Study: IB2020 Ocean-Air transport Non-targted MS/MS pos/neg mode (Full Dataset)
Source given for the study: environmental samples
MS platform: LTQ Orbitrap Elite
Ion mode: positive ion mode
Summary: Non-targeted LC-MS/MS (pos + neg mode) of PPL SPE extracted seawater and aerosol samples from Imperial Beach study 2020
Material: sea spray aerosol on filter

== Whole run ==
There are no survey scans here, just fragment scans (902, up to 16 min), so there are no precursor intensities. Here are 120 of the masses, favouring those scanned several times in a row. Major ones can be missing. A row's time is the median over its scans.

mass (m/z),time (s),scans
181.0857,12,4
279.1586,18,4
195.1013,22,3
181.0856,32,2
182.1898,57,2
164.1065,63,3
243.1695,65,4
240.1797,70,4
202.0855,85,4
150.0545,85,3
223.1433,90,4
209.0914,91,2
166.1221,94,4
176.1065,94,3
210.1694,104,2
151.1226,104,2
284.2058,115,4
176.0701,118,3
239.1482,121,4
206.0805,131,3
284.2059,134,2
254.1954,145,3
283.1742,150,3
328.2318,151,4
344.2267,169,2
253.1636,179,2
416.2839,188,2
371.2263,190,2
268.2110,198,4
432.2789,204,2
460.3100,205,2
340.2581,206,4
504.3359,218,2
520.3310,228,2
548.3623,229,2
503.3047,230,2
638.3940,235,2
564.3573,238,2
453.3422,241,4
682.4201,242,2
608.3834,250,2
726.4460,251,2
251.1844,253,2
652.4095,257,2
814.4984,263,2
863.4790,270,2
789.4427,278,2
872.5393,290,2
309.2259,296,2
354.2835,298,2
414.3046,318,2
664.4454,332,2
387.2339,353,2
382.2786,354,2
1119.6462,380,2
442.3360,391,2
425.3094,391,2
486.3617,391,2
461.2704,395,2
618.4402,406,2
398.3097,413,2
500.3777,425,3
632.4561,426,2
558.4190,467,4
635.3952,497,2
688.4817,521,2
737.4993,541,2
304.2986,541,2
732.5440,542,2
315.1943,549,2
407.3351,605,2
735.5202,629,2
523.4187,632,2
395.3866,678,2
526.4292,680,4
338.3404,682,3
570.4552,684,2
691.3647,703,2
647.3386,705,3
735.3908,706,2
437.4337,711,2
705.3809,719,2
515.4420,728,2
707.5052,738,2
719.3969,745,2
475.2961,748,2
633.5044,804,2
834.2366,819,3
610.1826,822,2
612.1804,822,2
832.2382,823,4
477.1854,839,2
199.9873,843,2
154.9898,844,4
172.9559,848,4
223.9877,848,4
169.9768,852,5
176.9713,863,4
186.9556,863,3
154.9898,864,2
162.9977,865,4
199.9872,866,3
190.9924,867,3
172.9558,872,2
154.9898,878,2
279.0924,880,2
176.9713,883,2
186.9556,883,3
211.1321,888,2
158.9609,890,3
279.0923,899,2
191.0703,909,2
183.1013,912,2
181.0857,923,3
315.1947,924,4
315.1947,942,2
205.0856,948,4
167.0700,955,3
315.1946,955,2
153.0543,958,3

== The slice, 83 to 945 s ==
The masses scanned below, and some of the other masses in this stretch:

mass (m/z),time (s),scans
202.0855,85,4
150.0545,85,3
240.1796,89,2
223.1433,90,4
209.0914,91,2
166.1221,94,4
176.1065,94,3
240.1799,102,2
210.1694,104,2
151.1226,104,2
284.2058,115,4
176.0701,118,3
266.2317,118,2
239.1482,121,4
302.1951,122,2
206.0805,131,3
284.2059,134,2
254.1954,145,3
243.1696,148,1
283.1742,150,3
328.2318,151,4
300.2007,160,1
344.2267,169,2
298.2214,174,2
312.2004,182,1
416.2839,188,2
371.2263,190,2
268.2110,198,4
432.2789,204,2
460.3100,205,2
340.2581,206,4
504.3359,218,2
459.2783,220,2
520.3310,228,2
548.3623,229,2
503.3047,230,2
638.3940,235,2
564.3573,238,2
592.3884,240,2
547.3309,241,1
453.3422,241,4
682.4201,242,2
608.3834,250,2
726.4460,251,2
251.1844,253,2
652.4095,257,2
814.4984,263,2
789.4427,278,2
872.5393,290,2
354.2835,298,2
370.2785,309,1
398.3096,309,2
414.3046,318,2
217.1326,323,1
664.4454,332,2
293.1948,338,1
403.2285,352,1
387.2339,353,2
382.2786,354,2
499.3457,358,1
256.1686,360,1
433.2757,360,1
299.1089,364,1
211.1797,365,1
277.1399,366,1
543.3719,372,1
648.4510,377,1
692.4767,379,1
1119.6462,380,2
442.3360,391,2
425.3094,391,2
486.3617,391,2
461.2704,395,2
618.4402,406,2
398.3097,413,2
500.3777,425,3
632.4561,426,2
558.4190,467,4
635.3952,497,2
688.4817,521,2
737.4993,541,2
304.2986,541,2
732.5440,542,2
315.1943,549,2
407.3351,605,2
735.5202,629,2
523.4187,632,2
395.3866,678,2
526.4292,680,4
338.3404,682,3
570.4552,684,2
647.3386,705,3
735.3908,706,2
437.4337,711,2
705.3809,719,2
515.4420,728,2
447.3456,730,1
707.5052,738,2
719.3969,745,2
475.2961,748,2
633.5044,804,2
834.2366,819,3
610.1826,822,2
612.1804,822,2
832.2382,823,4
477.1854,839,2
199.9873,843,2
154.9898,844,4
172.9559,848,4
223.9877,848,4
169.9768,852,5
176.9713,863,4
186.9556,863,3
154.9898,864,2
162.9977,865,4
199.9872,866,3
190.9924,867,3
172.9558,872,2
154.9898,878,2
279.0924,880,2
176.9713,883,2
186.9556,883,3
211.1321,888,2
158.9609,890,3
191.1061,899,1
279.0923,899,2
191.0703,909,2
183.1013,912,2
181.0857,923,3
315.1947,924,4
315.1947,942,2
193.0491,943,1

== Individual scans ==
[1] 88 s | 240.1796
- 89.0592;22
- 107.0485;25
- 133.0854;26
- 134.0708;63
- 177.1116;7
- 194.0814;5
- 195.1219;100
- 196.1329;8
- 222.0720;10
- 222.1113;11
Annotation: Likely formula C10H22O5 ([M+NH4]+, ion C10H26NO5+). This scan alone may not settle the call.
Candidates for C10H22O5 [M+NH4]+, with the chance of each: 3,6,9,12-Tetraoxatetradecan-1-ol, CCOCCOCCOCCOCCO (0.39) | other (0.61)
Peaks: 89.0592: C4H9O2+ | 107.0485: C7H7O+ | 177.1116: C8H17O4+ | 195.1219: C8H19O5+

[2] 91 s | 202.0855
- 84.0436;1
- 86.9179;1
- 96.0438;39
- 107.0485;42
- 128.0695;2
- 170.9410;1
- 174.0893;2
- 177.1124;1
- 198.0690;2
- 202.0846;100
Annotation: Tentative composition C12H12NO2+.
Candidates for C12H11NO2 [M+H]+, with the chance of each: 1-[(4-hydroxyphenyl)methyl]pyrrole-2-carbaldehyde, O=Cc1cccn1Cc1ccc(O)cc1 (0.10) | 4-(pyridin-3-yloxymethyl)phenol, Oc1ccc(COc2cccnc2)cc1 (0.10) | 1-[(4-hydroxyphenyl)methyl]pyridin-4-one, O=c1ccn(Cc2ccc(O)cc2)cc1 (0.03) | other (0.77)
Peaks: 96.0438: C5H6NO+ | 107.0485: C7H7O+ | 202.0846: C12H12NO2+ precursor

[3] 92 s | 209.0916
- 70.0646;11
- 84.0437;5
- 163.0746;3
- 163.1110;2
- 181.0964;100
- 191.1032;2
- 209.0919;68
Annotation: Tentative composition C10H13N2O3+.
Candidates, with the chance of each: Cyclo(Pro-Glu), O=C(O)CCC1NC(=O)C2CCCN2C1=O as [M+H-H2O]+ (0.49) | 1,7-diazatricyclo[7.3.0.03,7]dodecane-2,6,8-trione, O=C1C2CCC(=O)N2C(=O)C2CCCN12 as [M+H]+ (0.14) | other (0.37)
Peaks: 70.0646: C4H8N+ | 84.0437: C4H6NO+ | 181.0964: C9H13N2O2+ | 209.0919: C10H13N2O3+ precursor

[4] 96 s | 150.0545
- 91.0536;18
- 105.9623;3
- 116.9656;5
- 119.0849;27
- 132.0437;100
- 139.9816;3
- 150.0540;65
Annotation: Precursor loses H2O to 132.0437. Candidate ion formulas, none certain: C8H8NO2+ 0.95. If C8H8NO2+: fragments: 132.0437 C8H6NO+, 91.0536 C7H7+. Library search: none.

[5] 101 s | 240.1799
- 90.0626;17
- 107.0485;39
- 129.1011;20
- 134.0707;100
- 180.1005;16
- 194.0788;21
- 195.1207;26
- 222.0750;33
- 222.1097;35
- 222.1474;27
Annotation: Ion formula C10H26NO5+; adduct and structure open. This scan alone may not settle the call.

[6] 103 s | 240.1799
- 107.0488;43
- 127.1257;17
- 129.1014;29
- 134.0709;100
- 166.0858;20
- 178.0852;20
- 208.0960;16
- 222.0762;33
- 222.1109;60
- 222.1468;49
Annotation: Ion formula C10H26NO5+; adduct and structure open. This scan alone may not settle the call.

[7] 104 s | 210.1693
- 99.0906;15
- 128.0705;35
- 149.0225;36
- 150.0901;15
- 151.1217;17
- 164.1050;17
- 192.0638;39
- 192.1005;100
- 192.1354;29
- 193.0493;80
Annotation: Tentative composition C9H24NO4+. Another ion of the same compound would help confirm this.

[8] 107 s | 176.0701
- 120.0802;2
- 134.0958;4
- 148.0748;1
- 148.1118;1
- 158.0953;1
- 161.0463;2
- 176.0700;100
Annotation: Ion formula C10H10NO2+; adduct and structure open.

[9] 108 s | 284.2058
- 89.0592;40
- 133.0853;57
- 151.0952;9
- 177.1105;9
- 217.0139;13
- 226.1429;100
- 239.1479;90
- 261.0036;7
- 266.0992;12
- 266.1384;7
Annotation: Tentative composition C12H30NO6+.
Candidates for C12H26O6 [M+NH4]+, with the chance of each: 3,6,9,12,15-Pentaoxaheptadecan-1-ol, CCOCCOCCOCCOCCOCCO (0.15) | other (0.85)
Peaks: 89.0592: C4H9O2+ | 133.0853: C6H13O3+ | 151.0952: C6H15O4+ | 239.1479: C10H23O6+

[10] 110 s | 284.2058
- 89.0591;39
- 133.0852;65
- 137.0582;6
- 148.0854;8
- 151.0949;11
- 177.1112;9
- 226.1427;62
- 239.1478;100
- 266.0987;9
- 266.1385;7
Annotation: Tentative composition C12H30NO6+.
Candidates for C12H26O6 [M+NH4]+, with the chance of each: 3,6,9,12,15-Pentaoxaheptadecan-1-ol, CCOCCOCCOCCOCCOCCO (0.15) | other (0.85)
Peaks: 89.0591: C4H9O2+ | 133.0852: C6H13O3+ | 137.0582: C8H9O2+ | 151.0949: C6H15O4+ | 239.1478: C10H23O6+

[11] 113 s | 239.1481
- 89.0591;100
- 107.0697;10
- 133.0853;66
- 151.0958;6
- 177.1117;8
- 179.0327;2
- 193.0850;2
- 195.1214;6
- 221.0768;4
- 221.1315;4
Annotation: [M+H]+ of C10H22O6; best candidate, uncertain: pentaethylene glycol, OCCOCCOCCOCCOCCO.
Candidates for C10H22O6 [M+H]+, with the chance of each: pentaethylene glycol, OCCOCCOCCOCCOCCO (0.61) | other (0.39)
Peaks: 89.0591: C4H9O2+ | 107.0697: C4H11O3+ | 133.0853: C6H13O3+ | 151.0958: C6H15O4+ | 177.1117: C8H17O4+ | 195.1214: C8H19O5+

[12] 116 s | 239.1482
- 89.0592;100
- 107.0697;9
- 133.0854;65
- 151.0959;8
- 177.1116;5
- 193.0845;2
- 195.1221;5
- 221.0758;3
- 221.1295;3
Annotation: [M+H]+ of C10H22O6; best candidate, uncertain: pentaethylene glycol, OCCOCCOCCOCCOCCO.
Candidates for C10H22O6 [M+H]+, with the chance of each: pentaethylene glycol, OCCOCCOCCOCCOCCO (0.61) | other (0.39)
Peaks: 89.0592: C4H9O2+ | 107.0697: C4H11O3+ | 133.0854: C6H13O3+ | 151.0959: C6H15O4+ | 177.1116: C8H17O4+ | 195.1221: C8H19O5+

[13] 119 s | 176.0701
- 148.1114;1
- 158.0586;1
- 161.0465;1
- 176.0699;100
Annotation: Likely formula C10H9NO2 ([M+H]+, ion C10H10NO2+).
Peaks: 158.0586: C10H8NO+ | 161.0465: C9H7NO2+• | 176.0699: C10H10NO2+ precursor

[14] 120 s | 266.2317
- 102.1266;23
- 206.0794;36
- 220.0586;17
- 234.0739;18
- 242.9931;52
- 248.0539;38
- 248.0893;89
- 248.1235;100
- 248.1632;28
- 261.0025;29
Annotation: Tentative composition C13H32NO4+. The call may need more than this one scan.

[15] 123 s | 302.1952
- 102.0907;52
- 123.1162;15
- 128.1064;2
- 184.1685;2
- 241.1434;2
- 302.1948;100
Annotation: [M+H]+ of C15H27NO5; best candidate, uncertain: CC1(C)CC(OC(=O)CCC(=O)O)CC(C)(C)N1CCO.
Candidates for C15H27NO5 [M+H]+, with the chance of each: CC1(C)CC(OC(=O)CCC(=O)O)CC(C)(C)N1CCO (0.64) | CC1(C)CC(O)CC(C)(C)N1CCOC(=O)CCC(=O)O (0.05) | CCON1C(C)(C)CC(OC(=O)CCC(=O)O)CC1(C)C (0.04) | CC(O)N1C(C)(C)CC(OC(=O)CCC(=O)O)CC1(C)C (0.03) | other (0.24)
Peaks: 102.0907: C5H12NO+ | 123.1162: C9H15+ | 128.1064: C7H14NO+ | 184.1685: C11H22NO+ | 302.1948: C15H28NO5+ precursor

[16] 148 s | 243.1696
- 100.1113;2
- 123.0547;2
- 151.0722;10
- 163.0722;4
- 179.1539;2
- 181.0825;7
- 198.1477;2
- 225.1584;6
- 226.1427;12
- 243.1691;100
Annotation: Tentative composition C12H23N2O3+.
Peaks: 100.1113: C6H14N+ | 123.0547: C6H7N2O+ | 179.1539: C11H19N2+ | 198.1477: C11H20NO2+ | 225.1584: C12H21N2O2+ | 226.1427: C12H20NO3+ | 243.1691: C12H23N2O3+ precursor

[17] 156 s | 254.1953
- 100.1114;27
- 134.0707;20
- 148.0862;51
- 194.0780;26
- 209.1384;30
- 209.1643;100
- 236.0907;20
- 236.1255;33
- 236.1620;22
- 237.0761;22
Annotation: Tentative composition C11H28NO5+. This scan alone may not settle the call.

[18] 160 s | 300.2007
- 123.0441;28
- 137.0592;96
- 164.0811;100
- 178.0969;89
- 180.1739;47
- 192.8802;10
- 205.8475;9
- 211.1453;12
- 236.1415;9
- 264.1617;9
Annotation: Ion formula C12H30NO7+; adduct and structure open. This scan alone may not settle the call.

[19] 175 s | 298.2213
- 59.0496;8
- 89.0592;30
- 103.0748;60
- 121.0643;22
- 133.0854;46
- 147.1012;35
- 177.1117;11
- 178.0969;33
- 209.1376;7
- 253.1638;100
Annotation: Likely formula C13H28O6 ([M+NH4]+, ion C13H32NO6+).
Peaks: 59.0496: C3H7O+ | 89.0592: C4H9O2+ | 103.0748: C5H11O2+ | 121.0643: C8H9O+ | 133.0854: C6H13O3+ | 147.1012: C7H15O3+ | 209.1376: C9H21O5+ | 253.1638: C11H25O6+

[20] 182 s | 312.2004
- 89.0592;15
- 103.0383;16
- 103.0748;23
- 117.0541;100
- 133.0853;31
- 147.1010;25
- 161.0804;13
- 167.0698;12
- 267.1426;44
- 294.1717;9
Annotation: Likely formula C13H26O7 ([M+NH4]+, ion C13H30NO7+).
Candidates for C13H26O7 [M+NH4]+, with the chance of each: COCCOCCOCCOCCOCCC(=O)OC (0.47) | CCOC(=O)COCCOCCOCCOCCOC (0.04) | other (0.49)
Peaks: 89.0592: C4H9O2+ | 103.0383: C4H7O3+ | 103.0748: C5H11O2+ | 117.0541: C5H9O3+ | 133.0853: C6H13O3+ | 147.1010: C7H15O3+ | 161.0804: C7H13O4+ | 167.0698: C9H11O3+ | 267.1426: C11H23O7+

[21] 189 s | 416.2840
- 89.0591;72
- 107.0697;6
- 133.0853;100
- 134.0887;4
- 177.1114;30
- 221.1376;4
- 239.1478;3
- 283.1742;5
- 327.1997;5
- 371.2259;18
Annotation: Likely formula C18H38O9 ([M+NH4]+, ion C18H42NO9+).
Candidates for C18H38O9 [M+NH4]+, with the chance of each: 3,6,9,12,15,18,21,24-octaoxahexacosan-1-ol, CCOCCOCCOCCOCCOCCOCCOCCOCCO (0.41) | other (0.59)
Peaks: 89.0591: C4H9O2+ | 107.0697: C4H11O3+ | 133.0853: C6H13O3+ | 177.1114: C8H17O4+ | 283.1742: C12H27O7+ | 327.1997: C14H31O8+ | 371.2259: C16H35O9+

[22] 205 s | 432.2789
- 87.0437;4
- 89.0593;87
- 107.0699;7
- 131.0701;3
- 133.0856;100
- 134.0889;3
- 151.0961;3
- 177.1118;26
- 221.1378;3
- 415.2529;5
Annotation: [M+NH4]+ of C18H38O10, probably Nonaethylene glycol, OCCOCCOCCOCCOCCOCCOCCOCCOCCO.
Candidates for C18H38O10 [M+NH4]+, with the chance of each: Nonaethylene glycol, OCCOCCOCCOCCOCCOCCOCCOCCOCCO (0.88) | other (0.12)
Peaks: 87.0437: C4H7O2+ | 89.0593: C4H9O2+ (piece *CCOCCO) | 107.0699: C4H11O3+ (piece *OCCOCCO) | 133.0856: C6H13O3+ (piece *CCOCCOCCO) | 177.1118: C8H17O4+ (piece *CCOCCOCCOCCO) | 415.2529: C18H39O10+

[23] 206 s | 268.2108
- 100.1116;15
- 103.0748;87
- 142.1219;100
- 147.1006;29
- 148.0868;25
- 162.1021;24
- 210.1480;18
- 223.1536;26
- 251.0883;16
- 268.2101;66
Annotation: Tentative composition C12H30NO5+. Another ion of the same compound would help confirm this.
Peaks: 103.0748: C5H11O2+ | 147.1006: C7H15O3+ | 223.1536: C10H23O5+ | 268.2101: C12H30NO5+ precursor

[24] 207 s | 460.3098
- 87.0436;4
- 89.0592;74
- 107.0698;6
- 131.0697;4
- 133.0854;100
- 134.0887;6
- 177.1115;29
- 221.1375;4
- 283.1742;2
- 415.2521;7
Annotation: [M+NH4]+ of C20H42O10; best candidate, uncertain: PEG-10EO, CCOCCOCCOCCOCCOCCOCCOCCOCCOCCO. Class: Organooxygen compounds.
Candidates for C20H42O10 [M+NH4]+, with the chance of each: PEG-10EO, CCOCCOCCOCCOCCOCCOCCOCCOCCOCCO (0.55) | other (0.45)
Peaks: 87.0436: C4H7O2+ | 89.0592: C4H9O2+ | 107.0698: C4H11O3+ | 133.0854: C6H13O3+ | 177.1115: C8H17O4+ | 415.2521: C18H39O10+

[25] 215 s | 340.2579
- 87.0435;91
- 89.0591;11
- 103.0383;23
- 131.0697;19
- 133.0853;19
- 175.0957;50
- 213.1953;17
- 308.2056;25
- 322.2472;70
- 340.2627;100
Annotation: Precursor loses H2O to 322.2472. Small ions: 133.0853 C6H13O3+, 131.0697 C6H11O3+, 103.0383 C4H7O3+, 89.0591 C4H9O2+, 87.0435 C4H7O2+. Often a marker: 133.0853 (polyethylene glycol unit); isomers are possible. No formula scored well. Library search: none.

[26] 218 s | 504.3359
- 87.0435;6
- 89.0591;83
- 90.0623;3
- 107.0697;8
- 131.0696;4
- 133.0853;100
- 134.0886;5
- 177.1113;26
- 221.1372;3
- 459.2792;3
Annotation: [M+NH4]+ of C22H46O11; best candidate, uncertain: CCOCCOCCOCCOCCOCCOCCOCCOCCOCCOCCO. Class: Organooxygen compounds.
Candidates for C22H46O11 [M+NH4]+, with the chance of each: CCOCCOCCOCCOCCOCCOCCOCCOCCOCCOCCO (0.64) | OCCOCCOCCOCCOCCCCOCCOCCOCCOCCOCCO (0.03) | other (0.33)
Peaks: 87.0435: C4H7O2+ | 89.0591: C4H9O2+ | 107.0697: C4H11O3+ | 133.0853: C6H13O3+ | 177.1113: C8H17O4+

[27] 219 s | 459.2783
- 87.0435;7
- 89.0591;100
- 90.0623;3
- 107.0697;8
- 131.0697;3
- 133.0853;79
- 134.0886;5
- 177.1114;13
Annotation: [M+H]+ of C20H42O11, probably decaethylene glycol, OCCOCCOCCOCCOCCOCCOCCOCCOCCOCCO. Class: Organooxygen compounds.
Candidates for C20H42O11 [M+H]+, with the chance of each: decaethylene glycol, OCCOCCOCCOCCOCCOCCOCCOCCOCCOCCO (0.72) | other (0.28)
Peaks: 87.0435: C4H7O2+ | 89.0591: C4H9O2+ (piece *CCOCCO) | 107.0697: C4H11O3+ (piece *OCCOCCO) | 133.0853: C6H13O3+ (piece *CCOCCOCCO) | 177.1114: C8H17O4+ (piece *CCOCCOCCOCCO)

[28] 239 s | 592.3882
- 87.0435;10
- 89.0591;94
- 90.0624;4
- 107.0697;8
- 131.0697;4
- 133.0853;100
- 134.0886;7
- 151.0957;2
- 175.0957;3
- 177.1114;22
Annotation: Likely formula C26H54O13 ([M+NH4]+, ion C26H58NO13+).
Candidates for C26H54O13 [M+NH4]+, with the chance of each: CCOCCOCCOCCOCCOCCOCCOCCOCCOCCOCCOCCOCCO (0.43) | OCCOCCOCCOCCOCCOCCCCOCCOCCOCCOCCOCCOCCO (0.05) | other (0.52)
Peaks: 87.0435: C4H7O2+ | 89.0591: C4H9O2+ | 107.0697: C4H11O3+ | 131.0697: C6H11O3+ | 133.0853: C6H13O3+ | 177.1114: C8H17O4+

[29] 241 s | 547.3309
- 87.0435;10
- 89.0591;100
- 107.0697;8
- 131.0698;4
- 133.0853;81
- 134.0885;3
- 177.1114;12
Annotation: [M+H]+ of C24H50O13, probably dodecaethylene glycol, OCCOCCOCCOCCOCCOCCOCCOCCOCCOCCOCCOCCO.
Candidates for C24H50O13 [M+H]+, with the chance of each: dodecaethylene glycol, OCCOCCOCCOCCOCCOCCOCCOCCOCCOCCOCCOCCO (0.84) | other (0.16)
Peaks: 87.0435: C4H7O2+ | 89.0591: C4H9O2+ (piece *CCOCCO) | 107.0697: C4H11O3+ (piece *OCCOCCO) | 131.0698: C6H11O3+ | 133.0853: C6H13O3+ (piece *CCOCCOCCO) | 177.1114: C8H17O4+ (piece *CCOCCOCCOCCO)

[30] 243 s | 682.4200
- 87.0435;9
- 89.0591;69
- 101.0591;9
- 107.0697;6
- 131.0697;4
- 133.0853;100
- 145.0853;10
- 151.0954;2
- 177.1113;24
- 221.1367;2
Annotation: Likely formula C29H60O16 ([M+NH4]+, ion C29H64NO16+).
Candidates for C29H60O16 [M+NH4]+, with the chance of each: OCCOCCOCCOCCOCCOCCOCCOCC(O)COCCOCCOCCOCCOCCOCCO (in silico) (0.09) | COC(O)COCCOCCOCCOCCOCCOCCOCCOCCOCCOCCOCCOCCOCCO (0.05) | OCCOCCOCCOCCOCCOCCOCC(O)CC(O)COCCOCCOCCOCCOCCOCCO (in silico) (0.03) | other (0.83)
Peaks: 87.0435: C4H7O2+ | 89.0591: C4H9O2+ | 101.0591: C5H9O2+ | 107.0697: C4H11O3+ | 131.0697: C6H11O3+ | 133.0853: C6H13O3+ | 145.0853: C7H13O3+ | 177.1113: C8H17O4+

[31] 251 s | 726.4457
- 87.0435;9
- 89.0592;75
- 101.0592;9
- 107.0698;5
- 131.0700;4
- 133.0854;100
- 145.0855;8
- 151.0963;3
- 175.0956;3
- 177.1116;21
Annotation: Likely formula C31H64O17 ([M+NH4]+, ion C31H68NO17+).
Candidates for C31H64O17 [M+NH4]+, with the chance of each: OCCOCCOCCOCCOCCOCCOCCOCC(O)COCCOCCOCCOCCOCCOCCOCCO (in silico) (0.07) | OCCOCCOCCOCCOCCOCCOCCOCCOCC(O)COCCOCCOCCOCCOCCOCCO (in silico) (0.03) | other (0.90)
Peaks: 87.0435: C4H7O2+ | 89.0592: C4H9O2+ | 101.0592: C5H9O2+ | 107.0698: C4H11O3+ | 131.0700: C6H11O3+ | 133.0854: C6H13O3+ | 145.0855: C7H13O3+ | 177.1116: C8H17O4+

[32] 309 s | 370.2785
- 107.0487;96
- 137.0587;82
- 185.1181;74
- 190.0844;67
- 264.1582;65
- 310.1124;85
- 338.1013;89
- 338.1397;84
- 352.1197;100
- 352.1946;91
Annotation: Tentative composition C17H40NO7+. Another ion of the same compound would help confirm this.

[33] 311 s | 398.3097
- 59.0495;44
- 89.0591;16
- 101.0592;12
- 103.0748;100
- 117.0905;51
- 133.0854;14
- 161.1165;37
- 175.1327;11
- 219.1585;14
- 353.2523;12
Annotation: Likely formula C19H40O7 ([M+NH4]+, ion C19H44NO7+). Class: Organooxygen compounds.
Peaks: 59.0495: C3H7O+ | 89.0591: C4H9O2+ | 101.0592: C5H9O2+ | 103.0748: C5H11O2+ | 117.0905: C6H13O2+ | 133.0854: C6H13O3+ | 161.1165: C8H17O3+ | 175.1327: C9H19O3+ | 353.2523: C17H37O7+

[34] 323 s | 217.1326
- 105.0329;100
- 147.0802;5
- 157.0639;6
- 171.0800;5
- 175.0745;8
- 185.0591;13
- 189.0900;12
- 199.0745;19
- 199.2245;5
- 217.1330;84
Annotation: Likely formula C13H16N2O ([M+H]+, ion C13H17N2O+).
Candidates for C13H16N2O [M+H]+, with the chance of each: N-(3,4,5,6-tetrahydro-2H-azepin-7-yl)benzamide, O=C(NC1=NCCCCC1)c1ccccc1 (0.15) | N-(1-methylpiperidin-2-ylidene)benzamide, CN1CCCCC1=NC(=O)c1ccccc1 (0.05) | other (0.80)
Peaks: 105.0329: C7H5O+ | 147.0802: C10H11O+ | 157.0639: C11H9O+ | 171.0800: C12H11O+ | 217.1330: C13H17N2O+ precursor

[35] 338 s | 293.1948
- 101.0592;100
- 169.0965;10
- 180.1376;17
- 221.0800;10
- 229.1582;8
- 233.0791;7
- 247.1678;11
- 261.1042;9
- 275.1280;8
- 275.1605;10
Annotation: Tentative composition C14H29O6+. This scan alone may not settle the call.
Peaks: 101.0592: C5H9O2+

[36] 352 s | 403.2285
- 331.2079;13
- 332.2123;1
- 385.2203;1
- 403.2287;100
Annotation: Tentative composition C18H36NaO8+.
Peaks: 331.2079: C15H32NaO6+ | 403.2287: C18H36NaO8+ precursor

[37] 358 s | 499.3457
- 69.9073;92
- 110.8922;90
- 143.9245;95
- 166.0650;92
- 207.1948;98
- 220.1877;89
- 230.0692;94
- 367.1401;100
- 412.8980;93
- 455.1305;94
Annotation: Ion formula C24H51O10+; adduct and structure open. This scan alone may not settle the call.

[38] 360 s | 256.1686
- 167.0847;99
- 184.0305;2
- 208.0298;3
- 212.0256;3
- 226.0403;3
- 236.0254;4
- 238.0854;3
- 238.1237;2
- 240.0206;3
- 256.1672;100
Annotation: Ion formula C17H22NO+; adduct and structure open. This scan alone may not settle the call.
Peaks: 167.0847: C13H11+ | 256.1672: C17H22NO+ precursor

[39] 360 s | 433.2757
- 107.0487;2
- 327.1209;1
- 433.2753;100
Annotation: Likely formula C20H42O8 ([M+Na]+, ion C20H42NaO8+). Another ion of the same compound would help confirm this.
Peaks: 107.0487: C7H7O+ | 433.2753: C20H42NaO8+ precursor

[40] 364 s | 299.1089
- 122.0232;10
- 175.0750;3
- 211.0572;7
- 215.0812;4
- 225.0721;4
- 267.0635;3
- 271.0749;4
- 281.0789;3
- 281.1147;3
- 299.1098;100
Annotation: Reads as calcium adduct ion (CaC12H23N2O2S+).

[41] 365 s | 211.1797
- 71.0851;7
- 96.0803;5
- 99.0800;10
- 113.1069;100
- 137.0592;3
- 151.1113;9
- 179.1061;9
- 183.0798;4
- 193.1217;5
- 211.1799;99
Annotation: Likely formula C12H22N2O ([M+H]+, ion C12H23N2O+).
Candidates for C12H22N2O [M+H]+, with the chance of each: N-(5-cyanopentyl)hexanamide, CCCCCC(=O)NCCCCCC#N (0.28) | CC(C)(C)CC(=O)N1CCC2CNCC21 (0.05) | other (0.67)
Peaks: 71.0851: C5H11+ | 96.0803: C6H10N+ | 99.0800: C6H11O+ | 113.1069: C6H13N2+ | 151.1113: C10H15O+ | 211.1799: C12H23N2O+ precursor

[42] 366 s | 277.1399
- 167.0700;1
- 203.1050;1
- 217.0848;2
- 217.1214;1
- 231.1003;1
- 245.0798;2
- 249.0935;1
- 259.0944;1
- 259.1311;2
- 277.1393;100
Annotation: Ion formula C14H22NaO4+; adduct and structure open. Another ion of the same compound would help confirm this.

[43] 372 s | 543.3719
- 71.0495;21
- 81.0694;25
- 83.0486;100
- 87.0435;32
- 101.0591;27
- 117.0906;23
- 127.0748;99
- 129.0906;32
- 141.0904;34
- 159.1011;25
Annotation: Tentative composition C26H55O11+.
Peaks: 71.0495: C4H7O+ | 81.0694: C6H9+ | 83.0486: C5H7O+ | 87.0435: C4H7O2+ | 101.0591: C5H9O2+ | 117.0906: C6H13O2+ | 127.0748: C7H11O2+ | 129.0906: C7H13O2+ | 141.0904: C8H13O2+ | 159.1011: C8H15O3+

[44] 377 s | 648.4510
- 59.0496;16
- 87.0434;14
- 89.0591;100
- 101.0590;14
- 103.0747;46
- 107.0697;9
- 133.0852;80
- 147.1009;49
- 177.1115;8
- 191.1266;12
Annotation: Likely formula C30H62O13 ([M+NH4]+, ion C30H66NO13+).
Peaks: 59.0496: C3H7O+ | 87.0434: C4H7O2+ | 89.0591: C4H9O2+ | 101.0590: C5H9O2+ | 103.0747: C5H11O2+ | 107.0697: C4H11O3+ | 133.0852: C6H13O3+ | 147.1009: C7H15O3+ | 177.1115: C8H17O4+ | 191.1266: C9H19O4+

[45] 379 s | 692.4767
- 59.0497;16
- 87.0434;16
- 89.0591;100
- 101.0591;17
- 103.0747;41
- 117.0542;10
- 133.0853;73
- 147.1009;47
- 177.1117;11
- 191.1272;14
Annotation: Likely formula C32H66O14 ([M+NH4]+, ion C32H70NO14+).
Peaks: 59.0497: C3H7O+ | 87.0434: C4H7O2+ | 89.0591: C4H9O2+ | 101.0591: C5H9O2+ | 103.0747: C5H11O2+ | 117.0542: C5H9O3+ | 133.0853: C6H13O3+ | 147.1009: C7H15O3+ | 177.1117: C8H17O4+ | 191.1272: C9H19O4+

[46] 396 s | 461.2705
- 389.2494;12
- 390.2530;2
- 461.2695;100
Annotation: [M+Na]+ of C21H42O9; a weak lead is CCCCCCOCCOCCOCCOCCOCCOCCOCCC(=O)O or something close to it. Class: Carboxylic acids and derivatives.
Candidates for C21H42O9 [M+Na]+, with the chance of each: CCCCCCOCCOCCOCCOCCOCCOCCOCCC(=O)O (0.38) | CC(O)COC(C)COC(C)COC(C)COC(C)COC(C)COCCC(=O)O (0.17) | CC(O)COC(C)COC(C)COC(C)COC(C)COC(C)COC(C)C(=O)O (in silico) (0.03) | other (0.42)
Peaks: 389.2494: C18H38NaO7+ | 461.2695: C21H42NaO9+ precursor

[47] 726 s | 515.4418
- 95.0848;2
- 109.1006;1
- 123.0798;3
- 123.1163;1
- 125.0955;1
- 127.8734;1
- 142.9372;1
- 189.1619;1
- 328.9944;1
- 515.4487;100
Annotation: Small ions: 125.0955 C8H13O+, 123.1163 C9H15+, 123.0798 C8H11O+, 109.1006 C8H13+, 95.0848 C7H11+. No formula scored well. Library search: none.

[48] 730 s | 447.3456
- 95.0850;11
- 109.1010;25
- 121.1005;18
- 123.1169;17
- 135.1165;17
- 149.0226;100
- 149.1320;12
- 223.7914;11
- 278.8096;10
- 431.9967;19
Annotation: Likely formula C28H46O4 ([M+H]+, ion C28H47O4+).
Peaks: 95.0850: C7H11+ | 109.1010: C8H13+ | 121.1005: C9H13+ | 123.1169: C9H15+ | 135.1165: C10H15+ | 149.0226: C8H5O3+ | 149.1320: C11H17+

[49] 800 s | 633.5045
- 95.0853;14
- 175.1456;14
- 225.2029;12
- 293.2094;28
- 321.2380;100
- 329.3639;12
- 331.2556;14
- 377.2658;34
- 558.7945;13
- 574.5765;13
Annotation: Small ions: 95.0853 C7H11+. No formula scored well. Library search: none.

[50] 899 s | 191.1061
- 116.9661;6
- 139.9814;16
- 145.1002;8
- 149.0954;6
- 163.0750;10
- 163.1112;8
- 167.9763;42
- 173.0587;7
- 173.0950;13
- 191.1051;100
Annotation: Ion formula C12H15O2+; adduct and structure open.

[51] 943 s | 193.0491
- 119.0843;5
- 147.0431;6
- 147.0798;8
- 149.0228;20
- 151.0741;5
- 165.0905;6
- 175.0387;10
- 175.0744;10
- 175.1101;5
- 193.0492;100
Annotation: Ion formula C10H9O4+; adduct and structure open.

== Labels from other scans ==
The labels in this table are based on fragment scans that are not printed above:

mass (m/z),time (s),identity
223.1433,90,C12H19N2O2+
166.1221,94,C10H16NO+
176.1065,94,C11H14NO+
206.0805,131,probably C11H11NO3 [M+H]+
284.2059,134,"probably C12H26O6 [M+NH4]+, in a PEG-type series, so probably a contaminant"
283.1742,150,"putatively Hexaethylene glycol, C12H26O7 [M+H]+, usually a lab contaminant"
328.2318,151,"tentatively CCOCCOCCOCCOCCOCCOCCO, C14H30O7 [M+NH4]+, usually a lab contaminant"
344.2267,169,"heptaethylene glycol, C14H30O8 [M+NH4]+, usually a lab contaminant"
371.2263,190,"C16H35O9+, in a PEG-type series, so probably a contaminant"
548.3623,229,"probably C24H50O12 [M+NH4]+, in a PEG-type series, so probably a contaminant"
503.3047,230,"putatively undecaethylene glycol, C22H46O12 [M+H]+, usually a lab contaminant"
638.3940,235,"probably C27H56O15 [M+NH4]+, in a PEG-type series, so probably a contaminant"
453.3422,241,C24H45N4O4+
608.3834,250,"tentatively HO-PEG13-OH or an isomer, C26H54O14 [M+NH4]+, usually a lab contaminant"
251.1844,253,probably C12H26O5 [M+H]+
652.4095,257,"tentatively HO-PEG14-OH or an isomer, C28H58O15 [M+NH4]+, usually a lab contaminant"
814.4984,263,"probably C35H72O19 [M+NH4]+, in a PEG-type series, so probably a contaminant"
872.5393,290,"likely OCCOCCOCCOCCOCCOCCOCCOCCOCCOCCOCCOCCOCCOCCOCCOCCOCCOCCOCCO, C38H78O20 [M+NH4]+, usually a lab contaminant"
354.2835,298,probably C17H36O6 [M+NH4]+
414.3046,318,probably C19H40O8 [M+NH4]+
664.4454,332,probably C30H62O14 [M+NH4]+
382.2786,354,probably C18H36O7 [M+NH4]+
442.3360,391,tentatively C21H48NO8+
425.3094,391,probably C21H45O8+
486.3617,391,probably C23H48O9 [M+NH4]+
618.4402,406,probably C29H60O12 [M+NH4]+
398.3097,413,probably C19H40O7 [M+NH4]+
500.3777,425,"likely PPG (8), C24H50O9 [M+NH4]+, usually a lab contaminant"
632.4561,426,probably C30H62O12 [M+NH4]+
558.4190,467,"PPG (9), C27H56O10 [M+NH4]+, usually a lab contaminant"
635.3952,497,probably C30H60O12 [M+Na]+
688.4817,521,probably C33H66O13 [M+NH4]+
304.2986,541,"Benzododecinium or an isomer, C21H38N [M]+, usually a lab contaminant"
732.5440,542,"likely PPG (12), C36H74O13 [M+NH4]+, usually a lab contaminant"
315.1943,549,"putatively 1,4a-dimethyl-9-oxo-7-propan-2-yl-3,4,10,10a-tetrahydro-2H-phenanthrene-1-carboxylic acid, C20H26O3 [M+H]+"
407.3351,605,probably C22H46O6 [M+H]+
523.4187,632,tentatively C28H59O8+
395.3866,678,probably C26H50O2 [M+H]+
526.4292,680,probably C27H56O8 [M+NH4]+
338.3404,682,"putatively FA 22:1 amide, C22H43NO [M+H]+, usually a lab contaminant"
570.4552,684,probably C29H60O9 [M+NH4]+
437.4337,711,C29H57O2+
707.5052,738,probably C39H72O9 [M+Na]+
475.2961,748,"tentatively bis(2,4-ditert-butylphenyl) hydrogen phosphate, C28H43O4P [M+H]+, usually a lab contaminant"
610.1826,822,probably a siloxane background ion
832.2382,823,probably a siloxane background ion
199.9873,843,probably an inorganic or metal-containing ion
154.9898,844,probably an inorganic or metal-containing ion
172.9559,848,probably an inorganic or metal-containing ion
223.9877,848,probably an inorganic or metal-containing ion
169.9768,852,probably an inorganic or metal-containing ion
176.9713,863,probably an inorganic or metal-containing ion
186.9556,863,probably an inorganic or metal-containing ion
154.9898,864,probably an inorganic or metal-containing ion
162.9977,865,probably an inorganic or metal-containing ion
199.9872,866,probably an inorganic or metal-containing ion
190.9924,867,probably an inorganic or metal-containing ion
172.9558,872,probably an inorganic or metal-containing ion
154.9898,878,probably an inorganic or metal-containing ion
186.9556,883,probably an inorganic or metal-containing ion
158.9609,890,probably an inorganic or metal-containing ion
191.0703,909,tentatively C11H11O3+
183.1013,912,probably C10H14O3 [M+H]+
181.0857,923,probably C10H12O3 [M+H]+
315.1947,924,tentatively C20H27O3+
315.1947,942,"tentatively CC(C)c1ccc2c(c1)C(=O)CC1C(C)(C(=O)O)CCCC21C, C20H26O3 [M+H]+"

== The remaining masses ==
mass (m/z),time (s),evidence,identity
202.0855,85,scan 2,tentatively C12H12NO2+
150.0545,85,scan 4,unknown
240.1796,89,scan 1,"probably C10H22O5 [M+NH4]+, in a PEG-type series, so probably a contaminant"
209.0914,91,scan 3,tentatively C10H13N2O3+
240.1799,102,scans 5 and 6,"probably C10H26NO5+, in a PEG-type series, so probably a contaminant"
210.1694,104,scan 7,tentatively C9H24NO4+
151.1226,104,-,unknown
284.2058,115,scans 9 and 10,"tentatively C12H30NO6+, in a PEG-type series, so probably a contaminant"
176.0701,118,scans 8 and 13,probably C10H9NO2 [M+H]+
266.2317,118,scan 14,tentatively C13H32NO4+
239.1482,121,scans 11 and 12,"tentatively pentaethylene glycol, C10H22O6 [M+H]+, usually a lab contaminant"
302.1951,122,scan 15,"tentatively CC1(C)CC(OC(=O)CCC(=O)O)CC(C)(C)N1CCO, C15H27NO5 [M+H]+, usually a lab contaminant"
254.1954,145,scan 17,tentatively C11H28NO5+
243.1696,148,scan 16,tentatively C12H23N2O3+
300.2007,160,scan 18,"probably C12H30NO7+, in a PEG-type series, so probably a contaminant"
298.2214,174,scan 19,probably C13H28O6 [M+NH4]+
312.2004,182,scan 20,probably C13H26O7 [M+NH4]+
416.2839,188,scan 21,"probably C18H38O9 [M+NH4]+, in a PEG-type series, so probably a contaminant"
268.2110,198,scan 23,tentatively C12H30NO5+
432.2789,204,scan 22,"likely Nonaethylene glycol, C18H38O10 [M+NH4]+, usually a lab contaminant"
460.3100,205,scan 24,"tentatively PEG-10EO, C20H42O10 [M+NH4]+, usually a lab contaminant"
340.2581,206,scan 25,unknown
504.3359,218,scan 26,"tentatively CCOCCOCCOCCOCCOCCOCCOCCOCCOCCOCCO, C22H46O11 [M+NH4]+, usually a lab contaminant"
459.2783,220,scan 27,"likely decaethylene glycol, C20H42O11 [M+H]+, usually a lab contaminant"
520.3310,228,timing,"probably [M+NH4]+ of the molecule that gives 503.3047 (putatively undecaethylene glycol), usually a lab contaminant"
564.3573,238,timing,"probably [M+NH4]+ of the molecule that gives 547.3309 (likely dodecaethylene glycol), usually a lab contaminant"
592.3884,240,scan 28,"probably C26H54O13 [M+NH4]+, in a PEG-type series, so probably a contaminant"
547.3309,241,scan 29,"likely dodecaethylene glycol, C24H50O13 [M+H]+, usually a lab contaminant"
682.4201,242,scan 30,"probably C29H60O16 [M+NH4]+, in a PEG-type series, so probably a contaminant"
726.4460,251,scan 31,"probably C31H64O17 [M+NH4]+, in a PEG-type series, so probably a contaminant"
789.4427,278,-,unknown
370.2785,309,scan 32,tentatively C17H40NO7+
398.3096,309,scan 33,probably C19H40O7 [M+NH4]+
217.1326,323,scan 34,probably C13H16N2O [M+H]+
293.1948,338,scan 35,tentatively C14H29O6+
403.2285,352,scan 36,tentatively C18H36NaO8+
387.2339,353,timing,probably [M+Na]+ of the molecule that gives 382.2786 (C18H36O7)
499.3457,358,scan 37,probably C24H51O10+
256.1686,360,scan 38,probably C17H22NO+
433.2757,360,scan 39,probably C20H42O8 [M+Na]+
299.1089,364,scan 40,probably a calcium adduct ion
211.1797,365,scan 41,probably C12H22N2O [M+H]+
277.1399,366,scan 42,probably C14H22NaO4+
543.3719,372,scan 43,tentatively C26H55O11+
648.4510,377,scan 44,probably C30H62O13 [M+NH4]+
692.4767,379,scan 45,probably C32H66O14 [M+NH4]+
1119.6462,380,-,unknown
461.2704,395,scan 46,"tentatively CCCCCCOCCOCCOCCOCCOCCOCCOCCC(=O)O or an isomer, C21H42O9 [M+Na]+, usually a lab contaminant"
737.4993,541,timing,"probably [M+Na]+ of the molecule that gives 732.5440 (likely PPG (12)), usually a lab contaminant"
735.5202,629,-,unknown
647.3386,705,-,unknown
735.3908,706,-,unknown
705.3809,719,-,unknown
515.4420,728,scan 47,unknown
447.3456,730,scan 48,probably C28H46O4 [M+H]+
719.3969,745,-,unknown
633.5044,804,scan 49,unknown
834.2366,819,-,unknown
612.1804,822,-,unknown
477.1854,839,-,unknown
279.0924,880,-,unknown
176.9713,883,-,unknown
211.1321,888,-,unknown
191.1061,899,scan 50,probably C12H15O2+
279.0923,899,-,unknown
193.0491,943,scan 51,probably C10H9O4+

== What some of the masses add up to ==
- At 230 s, 2 masses probably come from one molecule, putatively undecaethylene glycol (C22H46O12), usually a lab contaminant: 503.3047 [M+H]+ and 520.3310 [M+NH4]+.
- At 241 s, 2 masses probably come from one molecule, likely dodecaethylene glycol (C24H50O13), usually a lab contaminant: 547.3309 [M+H]+ and 564.3573 [M+NH4]+.
- At 354 s, 2 masses probably come from one molecule, C18H36O7: 382.2786 [M+NH4]+ and 387.2339 [M+Na]+.
- At 542 s, 2 masses probably come from one molecule, likely PPG (12) (C36H74O13), usually a lab contaminant: 732.5440 [M+NH4]+ and 737.4993 [M+Na]+.